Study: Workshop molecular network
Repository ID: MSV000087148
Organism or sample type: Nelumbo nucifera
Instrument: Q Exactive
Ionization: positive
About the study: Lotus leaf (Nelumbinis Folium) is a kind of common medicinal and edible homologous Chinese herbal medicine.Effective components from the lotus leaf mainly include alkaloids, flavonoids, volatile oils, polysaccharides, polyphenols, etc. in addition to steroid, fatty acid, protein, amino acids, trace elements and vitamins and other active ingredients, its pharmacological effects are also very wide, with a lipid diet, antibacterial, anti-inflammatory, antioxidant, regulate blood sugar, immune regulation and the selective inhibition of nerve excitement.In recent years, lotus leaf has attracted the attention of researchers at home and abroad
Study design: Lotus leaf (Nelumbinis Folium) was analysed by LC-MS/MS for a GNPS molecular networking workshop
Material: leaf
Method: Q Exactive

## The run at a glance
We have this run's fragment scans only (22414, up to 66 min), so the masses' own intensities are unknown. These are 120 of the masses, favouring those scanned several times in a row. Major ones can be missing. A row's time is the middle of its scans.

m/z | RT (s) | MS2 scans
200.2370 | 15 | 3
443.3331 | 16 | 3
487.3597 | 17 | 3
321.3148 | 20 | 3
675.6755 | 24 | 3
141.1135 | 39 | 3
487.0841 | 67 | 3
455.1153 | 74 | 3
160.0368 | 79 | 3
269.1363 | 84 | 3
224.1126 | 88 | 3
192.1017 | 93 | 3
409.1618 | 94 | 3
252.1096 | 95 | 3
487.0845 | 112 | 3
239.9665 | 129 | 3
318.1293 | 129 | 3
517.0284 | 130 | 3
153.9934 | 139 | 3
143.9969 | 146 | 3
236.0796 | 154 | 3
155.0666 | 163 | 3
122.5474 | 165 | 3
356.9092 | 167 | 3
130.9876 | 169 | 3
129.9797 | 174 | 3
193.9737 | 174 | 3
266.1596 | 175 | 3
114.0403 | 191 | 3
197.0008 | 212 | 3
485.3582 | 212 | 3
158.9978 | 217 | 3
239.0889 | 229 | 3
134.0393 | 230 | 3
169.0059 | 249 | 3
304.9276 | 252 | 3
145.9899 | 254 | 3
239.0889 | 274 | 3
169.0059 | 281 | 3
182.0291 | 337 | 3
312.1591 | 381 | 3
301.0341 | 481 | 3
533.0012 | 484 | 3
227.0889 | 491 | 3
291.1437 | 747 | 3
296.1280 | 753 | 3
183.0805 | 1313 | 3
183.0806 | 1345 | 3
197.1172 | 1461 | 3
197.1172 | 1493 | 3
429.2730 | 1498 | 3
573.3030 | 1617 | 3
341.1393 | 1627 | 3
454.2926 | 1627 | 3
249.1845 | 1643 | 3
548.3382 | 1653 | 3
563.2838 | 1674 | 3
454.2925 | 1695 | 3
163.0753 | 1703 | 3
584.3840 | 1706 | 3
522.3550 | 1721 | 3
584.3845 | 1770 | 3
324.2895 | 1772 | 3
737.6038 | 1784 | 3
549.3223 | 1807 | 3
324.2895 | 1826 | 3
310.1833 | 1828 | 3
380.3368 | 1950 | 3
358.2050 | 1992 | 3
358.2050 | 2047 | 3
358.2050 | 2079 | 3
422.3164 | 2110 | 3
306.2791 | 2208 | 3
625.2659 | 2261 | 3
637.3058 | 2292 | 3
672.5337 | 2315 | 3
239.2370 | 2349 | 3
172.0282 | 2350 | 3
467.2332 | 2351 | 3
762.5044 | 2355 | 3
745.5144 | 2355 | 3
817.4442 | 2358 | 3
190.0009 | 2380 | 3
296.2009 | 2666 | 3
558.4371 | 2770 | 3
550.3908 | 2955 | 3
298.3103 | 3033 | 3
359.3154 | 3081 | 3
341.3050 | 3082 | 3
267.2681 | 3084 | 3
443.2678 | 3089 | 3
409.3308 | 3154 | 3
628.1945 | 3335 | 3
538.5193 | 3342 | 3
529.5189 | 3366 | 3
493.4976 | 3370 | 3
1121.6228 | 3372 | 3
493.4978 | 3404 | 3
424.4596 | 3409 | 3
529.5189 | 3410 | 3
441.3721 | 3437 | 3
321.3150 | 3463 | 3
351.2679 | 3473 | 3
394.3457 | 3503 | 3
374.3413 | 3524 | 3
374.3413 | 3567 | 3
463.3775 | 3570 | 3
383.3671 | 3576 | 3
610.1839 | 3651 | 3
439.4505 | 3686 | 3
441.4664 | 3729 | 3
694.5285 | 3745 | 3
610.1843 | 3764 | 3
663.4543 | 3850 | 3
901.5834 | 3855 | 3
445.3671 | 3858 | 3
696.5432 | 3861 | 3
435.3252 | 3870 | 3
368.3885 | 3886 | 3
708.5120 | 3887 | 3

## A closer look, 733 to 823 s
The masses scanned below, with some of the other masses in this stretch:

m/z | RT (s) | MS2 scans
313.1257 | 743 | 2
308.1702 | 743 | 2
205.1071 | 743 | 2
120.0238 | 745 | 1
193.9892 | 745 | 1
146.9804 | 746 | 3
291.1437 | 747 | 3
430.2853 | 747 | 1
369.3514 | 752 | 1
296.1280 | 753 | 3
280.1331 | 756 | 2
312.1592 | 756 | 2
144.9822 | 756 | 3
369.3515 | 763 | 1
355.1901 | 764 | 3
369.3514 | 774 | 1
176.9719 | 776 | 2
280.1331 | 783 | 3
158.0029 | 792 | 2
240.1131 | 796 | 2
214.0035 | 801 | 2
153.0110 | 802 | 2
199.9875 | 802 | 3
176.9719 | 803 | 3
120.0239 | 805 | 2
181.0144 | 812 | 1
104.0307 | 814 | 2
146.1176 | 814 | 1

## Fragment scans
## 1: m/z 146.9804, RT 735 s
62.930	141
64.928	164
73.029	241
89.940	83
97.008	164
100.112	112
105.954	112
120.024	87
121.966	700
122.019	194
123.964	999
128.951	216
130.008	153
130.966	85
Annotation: Not annotated.

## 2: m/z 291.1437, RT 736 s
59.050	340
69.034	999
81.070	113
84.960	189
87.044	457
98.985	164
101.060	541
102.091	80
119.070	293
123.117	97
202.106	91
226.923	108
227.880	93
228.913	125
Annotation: Likely formula C13H22O7 ([M+H]+, ion C13H23O7+). Estimated probability 0.90. Likely class: Carboxylic acids and derivatives.
Candidates for C13H22O7 [M+H]+, with the chance of each: COC(=O)CC(C)OC(=O)CC(C)OC(=O)CC(C)O (30%); 3-[3-(4-hydroxybutanoyloxy)pentanoyloxy]butanoic acid, CCC(CC(=O)OC(C)CC(=O)O)OC(=O)CCCO (4%); none of these (66%)
Assigned peaks: 123.117 C9H15+ (C4H8O7 lost); 119.070 C5H11O3+ (C8H12O4 lost); 101.060 C5H9O2+ (C8H14O5 lost); 87.044 C4H7O2+; 81.070 C6H9+; 69.034 C4H5O+; 59.050 C3H7O+

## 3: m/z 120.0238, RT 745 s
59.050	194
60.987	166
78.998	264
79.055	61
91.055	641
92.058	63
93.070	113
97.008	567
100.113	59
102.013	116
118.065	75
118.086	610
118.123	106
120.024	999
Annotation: Precursor loses H2O to 102.013.

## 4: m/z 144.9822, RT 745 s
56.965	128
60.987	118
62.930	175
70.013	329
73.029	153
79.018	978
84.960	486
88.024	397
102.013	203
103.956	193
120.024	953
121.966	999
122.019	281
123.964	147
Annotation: Precursor loses C2H4O2 to 84.960.

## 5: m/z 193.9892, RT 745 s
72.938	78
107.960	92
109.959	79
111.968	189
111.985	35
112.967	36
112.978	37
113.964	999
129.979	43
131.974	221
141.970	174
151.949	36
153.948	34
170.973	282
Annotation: Reads as inorganic or metal-containing ion. Estimated probability 0.80.

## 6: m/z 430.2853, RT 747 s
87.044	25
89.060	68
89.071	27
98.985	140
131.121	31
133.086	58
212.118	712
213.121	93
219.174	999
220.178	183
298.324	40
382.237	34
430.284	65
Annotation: Small ions: 133.086 C6H13O3+, 89.060 C4H9O2+.

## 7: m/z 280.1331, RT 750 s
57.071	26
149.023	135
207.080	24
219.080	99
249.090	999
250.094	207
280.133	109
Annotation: The ion is C18H18NO2+. Estimated probability 1.00.
Assigned peaks: 280.133 precursor; 249.090 C17H13O2+ (CH5N lost); 219.080 C16H11O+ (C2H7NO lost)

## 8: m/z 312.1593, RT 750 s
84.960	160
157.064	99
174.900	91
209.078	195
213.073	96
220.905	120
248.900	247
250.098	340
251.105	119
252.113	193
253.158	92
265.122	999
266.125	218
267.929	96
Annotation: The ion is C19H22NO3+. Estimated probability 0.98.
Assigned peaks: 265.122 C18H17O2+ (CH5NO lost); 250.098 C17H14O2+•; 157.064 C11H9O+ (C8H13NO2 lost)

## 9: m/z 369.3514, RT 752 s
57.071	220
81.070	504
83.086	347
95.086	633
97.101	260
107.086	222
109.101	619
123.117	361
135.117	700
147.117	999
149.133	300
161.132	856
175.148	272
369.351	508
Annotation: The ion is C27H45+. Estimated probability 1.00. Likely class: Steroids and steroid derivatives.
Assigned peaks: 369.351 precursor; 175.148 C13H19+ (C14H26 lost); 161.132 C12H17+; 149.133 C11H17+; 147.117 C11H15+; 135.117 C10H15+; 123.117 C9H15+; 109.101 C8H13+; 107.086 C8H11+; 97.101 C7H13+; 95.086 C7H11+; 83.086 C6H11+; 81.070 C6H9+; 57.071 C4H9+

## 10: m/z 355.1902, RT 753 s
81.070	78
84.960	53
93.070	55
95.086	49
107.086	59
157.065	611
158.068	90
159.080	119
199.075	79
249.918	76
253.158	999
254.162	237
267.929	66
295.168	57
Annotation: Likely formula C22H26O4 ([M+H]+, ion C22H27O4+). Estimated probability 0.98.
Candidates for C22H26O4 [M+H]+, with the chance of each: CC(=O)Oc1ccc2c(c1)CCC1C2=CCC2(C)C(OC(C)=O)CCC12 (37%); none of these (63%)
Assigned peaks: 253.158 C18H21O+ (C4H6O3 lost); 199.075 C13H11O2+ (C9H16O2 lost); 159.080 C11H11O+ (C11H16O3 lost); 157.065 C11H9O+ (C11H18O3 lost); 107.086 C8H11+; 95.086 C7H11+; 93.070 C7H9+; 81.070 C6H9+

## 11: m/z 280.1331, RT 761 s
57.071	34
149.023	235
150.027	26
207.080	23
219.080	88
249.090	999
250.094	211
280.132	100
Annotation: The ion is C18H18NO2+. Estimated probability 1.00. Likely class: Aporphines.
Assigned peaks: 280.132 precursor; 249.090 C17H13O2+ (CH5N lost); 219.080 C16H11O+ (C2H7NO lost)

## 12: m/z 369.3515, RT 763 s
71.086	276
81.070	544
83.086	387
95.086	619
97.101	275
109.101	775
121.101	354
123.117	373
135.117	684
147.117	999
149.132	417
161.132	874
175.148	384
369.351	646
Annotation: The ion is C27H45+. Estimated probability 1.00. Likely class: Steroids and steroid derivatives.
Assigned peaks: 369.351 precursor; 175.148 C13H19+ (C14H26 lost); 161.132 C12H17+; 149.132 C11H17+; 147.117 C11H15+; 135.117 C10H15+; 123.117 C9H15+; 121.101 C9H13+; 109.101 C8H13+; 97.101 C7H13+; 95.086 C7H11+; 83.086 C6H11+; 81.070 C6H9+; 71.086 C5H11+

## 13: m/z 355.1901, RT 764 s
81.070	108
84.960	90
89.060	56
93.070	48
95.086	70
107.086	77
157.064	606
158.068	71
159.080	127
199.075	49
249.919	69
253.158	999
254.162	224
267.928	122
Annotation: Likely formula C22H26O4 ([M+H]+, ion C22H27O4+). Estimated probability 0.96.
Candidates for C22H26O4 [M+H]+, with the chance of each: CC(=O)Oc1ccc2c(c1)CCC1C2=CCC2(C)C(OC(C)=O)CCC12 (36%); none of these (64%)
Assigned peaks: 253.158 C18H21O+ (C4H6O3 lost); 199.075 C13H11O2+ (C9H16O2 lost); 159.080 C11H11O+ (C11H16O3 lost); 157.064 C11H9O+ (C11H18O3 lost); 107.086 C8H11+; 95.086 C7H11+; 93.070 C7H9+; 81.070 C6H9+

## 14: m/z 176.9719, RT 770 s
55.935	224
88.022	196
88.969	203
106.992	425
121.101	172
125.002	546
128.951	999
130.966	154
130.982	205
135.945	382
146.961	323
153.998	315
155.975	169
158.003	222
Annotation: Reads as inorganic or metal-containing ion. Estimated probability 0.65.

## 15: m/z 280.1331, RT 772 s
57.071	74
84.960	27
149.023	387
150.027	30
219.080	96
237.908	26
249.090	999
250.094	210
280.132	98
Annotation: The ion is C18H18NO2+. Estimated probability 1.00. Likely class: Aporphines.
Assigned peaks: 280.132 precursor; 249.090 C17H13O2+ (CH5N lost); 219.080 C16H11O+ (C2H7NO lost); 57.071 C4H9+

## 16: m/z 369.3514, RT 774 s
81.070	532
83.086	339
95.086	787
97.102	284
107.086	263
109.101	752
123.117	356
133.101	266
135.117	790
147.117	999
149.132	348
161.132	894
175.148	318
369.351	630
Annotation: The ion is C27H45+. Estimated probability 1.00.
Assigned peaks: 369.351 precursor; 175.148 C13H19+ (C14H26 lost); 161.132 C12H17+; 149.132 C11H17+; 147.117 C11H15+; 135.117 C10H15+; 133.101 C10H13+; 123.117 C9H15+; 109.101 C8H13+; 107.086 C8H11+; 97.102 C7H13+; 95.086 C7H11+; 83.086 C6H11+; 81.070 C6H9+

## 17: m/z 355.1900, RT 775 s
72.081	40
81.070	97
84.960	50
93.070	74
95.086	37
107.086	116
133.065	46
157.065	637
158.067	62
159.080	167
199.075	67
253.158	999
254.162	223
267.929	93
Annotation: Likely formula C22H26O4 ([M+H]+, ion C22H27O4+). Estimated probability 0.97.
Candidates for C22H26O4 [M+H]+, with the chance of each: CC(=O)Oc1ccc2c(c1)CCC1C2=CCC2(C)C(OC(C)=O)CCC12 (36%); none of these (64%)
Assigned peaks: 253.158 C18H21O+ (C4H6O3 lost); 199.075 C13H11O2+ (C9H16O2 lost); 159.080 C11H11O+ (C11H16O3 lost); 157.065 C11H9O+ (C11H18O3 lost); 133.065 C9H9O+; 107.086 C8H11+; 93.070 C7H9+; 81.070 C6H9+

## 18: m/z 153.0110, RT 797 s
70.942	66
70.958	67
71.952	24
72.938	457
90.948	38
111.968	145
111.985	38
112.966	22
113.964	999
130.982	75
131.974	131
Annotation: Reads as inorganic or metal-containing ion. Estimated probability 0.80.

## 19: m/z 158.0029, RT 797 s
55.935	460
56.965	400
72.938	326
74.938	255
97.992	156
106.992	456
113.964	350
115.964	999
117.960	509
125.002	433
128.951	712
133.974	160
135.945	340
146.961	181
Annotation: Reads as inorganic or metal-containing ion. Estimated probability 0.80.

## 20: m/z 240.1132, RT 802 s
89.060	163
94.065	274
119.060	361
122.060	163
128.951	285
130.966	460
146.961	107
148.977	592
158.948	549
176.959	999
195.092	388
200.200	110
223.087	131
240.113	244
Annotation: Precursor loses NH3 to 223.087, CH3NO to 195.092. Small ions: 122.060 C7H8NO+, 119.060 C7H7N2+, 94.065 C6H8N+, 89.060 C4H9O2+.

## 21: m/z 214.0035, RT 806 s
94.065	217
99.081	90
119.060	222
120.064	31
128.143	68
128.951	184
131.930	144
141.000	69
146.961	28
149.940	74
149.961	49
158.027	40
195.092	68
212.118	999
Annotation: Not annotated.

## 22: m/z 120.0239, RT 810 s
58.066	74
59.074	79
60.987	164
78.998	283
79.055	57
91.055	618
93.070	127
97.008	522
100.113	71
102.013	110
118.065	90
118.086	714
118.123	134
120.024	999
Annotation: Precursor loses H2O to 102.013.

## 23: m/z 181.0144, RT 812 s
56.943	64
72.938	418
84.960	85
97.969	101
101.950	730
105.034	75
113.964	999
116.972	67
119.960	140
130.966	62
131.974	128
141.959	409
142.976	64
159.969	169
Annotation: Reads as inorganic or metal-containing ion. Estimated probability 0.65.

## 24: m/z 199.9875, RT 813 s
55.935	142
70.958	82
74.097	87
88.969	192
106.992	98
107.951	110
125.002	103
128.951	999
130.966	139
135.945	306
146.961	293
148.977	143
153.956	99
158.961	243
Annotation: Reads as inorganic or metal-containing ion. Estimated probability 0.80.

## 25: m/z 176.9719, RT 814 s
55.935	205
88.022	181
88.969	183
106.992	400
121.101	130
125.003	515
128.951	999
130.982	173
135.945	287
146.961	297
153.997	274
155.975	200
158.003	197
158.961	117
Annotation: Reads as inorganic or metal-containing ion. Estimated probability 0.65.

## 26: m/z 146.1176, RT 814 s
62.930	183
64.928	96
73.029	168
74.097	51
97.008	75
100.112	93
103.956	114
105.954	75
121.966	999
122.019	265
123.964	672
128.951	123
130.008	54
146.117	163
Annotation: Tentative composition C7H16NO2+. Some main peaks are unassigned, so the spectrum may be mixed.

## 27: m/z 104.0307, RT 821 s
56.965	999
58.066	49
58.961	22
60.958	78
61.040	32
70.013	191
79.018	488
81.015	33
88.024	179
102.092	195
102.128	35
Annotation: Unassigned.

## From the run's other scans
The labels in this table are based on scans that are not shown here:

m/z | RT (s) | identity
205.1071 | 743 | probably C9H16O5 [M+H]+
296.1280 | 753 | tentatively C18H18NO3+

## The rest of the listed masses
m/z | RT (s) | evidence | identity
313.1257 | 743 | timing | probably [M+Na]+ of the molecule that gives 291.1437 (C13H22O7)
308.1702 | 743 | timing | probably [M+NH4]+ of the molecule that gives 291.1437 (C13H22O7)
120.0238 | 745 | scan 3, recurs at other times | unassigned (perhaps background, or a peak's tail)
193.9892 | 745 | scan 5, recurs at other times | probably an inorganic or metal-containing ion (perhaps background, or a peak's tail)
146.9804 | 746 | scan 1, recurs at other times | unassigned (perhaps background, or a peak's tail)
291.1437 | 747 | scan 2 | probably C13H22O7 [M+H]+
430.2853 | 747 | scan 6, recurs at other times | unassigned (perhaps background, or a peak's tail)
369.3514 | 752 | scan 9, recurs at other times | C27H45+ (perhaps background, or a peak's tail)
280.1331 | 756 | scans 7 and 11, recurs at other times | C18H18NO2+ (perhaps background, or a peak's tail)
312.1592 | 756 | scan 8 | C19H22NO3+
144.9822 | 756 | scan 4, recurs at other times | unassigned (perhaps background, or a peak's tail)
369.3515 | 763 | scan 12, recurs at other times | C27H45+ (perhaps background, or a peak's tail)
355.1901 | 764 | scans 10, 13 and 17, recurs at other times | probably C22H26O4 [M+H]+ (perhaps background, or a peak's tail)
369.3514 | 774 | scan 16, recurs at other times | C27H45+ (perhaps background, or a peak's tail)
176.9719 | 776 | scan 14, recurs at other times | probably an inorganic or metal-containing ion (perhaps background, or a peak's tail)
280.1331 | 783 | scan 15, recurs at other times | C18H18NO2+ (perhaps background, or a peak's tail)
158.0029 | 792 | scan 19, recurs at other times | probably an inorganic or metal-containing ion (perhaps background, or a peak's tail)
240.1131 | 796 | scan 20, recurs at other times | unassigned (perhaps background, or a peak's tail)
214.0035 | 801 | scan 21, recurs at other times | unassigned (perhaps background, or a peak's tail)
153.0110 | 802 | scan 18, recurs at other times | probably an inorganic or metal-containing ion (perhaps background, or a peak's tail)
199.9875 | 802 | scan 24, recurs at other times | probably an inorganic or metal-containing ion (perhaps background, or a peak's tail)
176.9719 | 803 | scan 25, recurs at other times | probably an inorganic or metal-containing ion (perhaps background, or a peak's tail)
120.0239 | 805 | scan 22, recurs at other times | unassigned (perhaps background, or a peak's tail)
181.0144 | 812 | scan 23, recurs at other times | probably an inorganic or metal-containing ion (perhaps background, or a peak's tail)
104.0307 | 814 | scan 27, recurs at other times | unassigned (perhaps background, or a peak's tail)
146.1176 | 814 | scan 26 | tentatively C7H16NO2+ (the spectrum may be mixed)

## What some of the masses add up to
- At 747 s, 3 masses probably come from one molecule, C13H22O7: 291.1437 [M+H]+, 313.1257 [M+Na]+ and 308.1702 [M+NH4]+.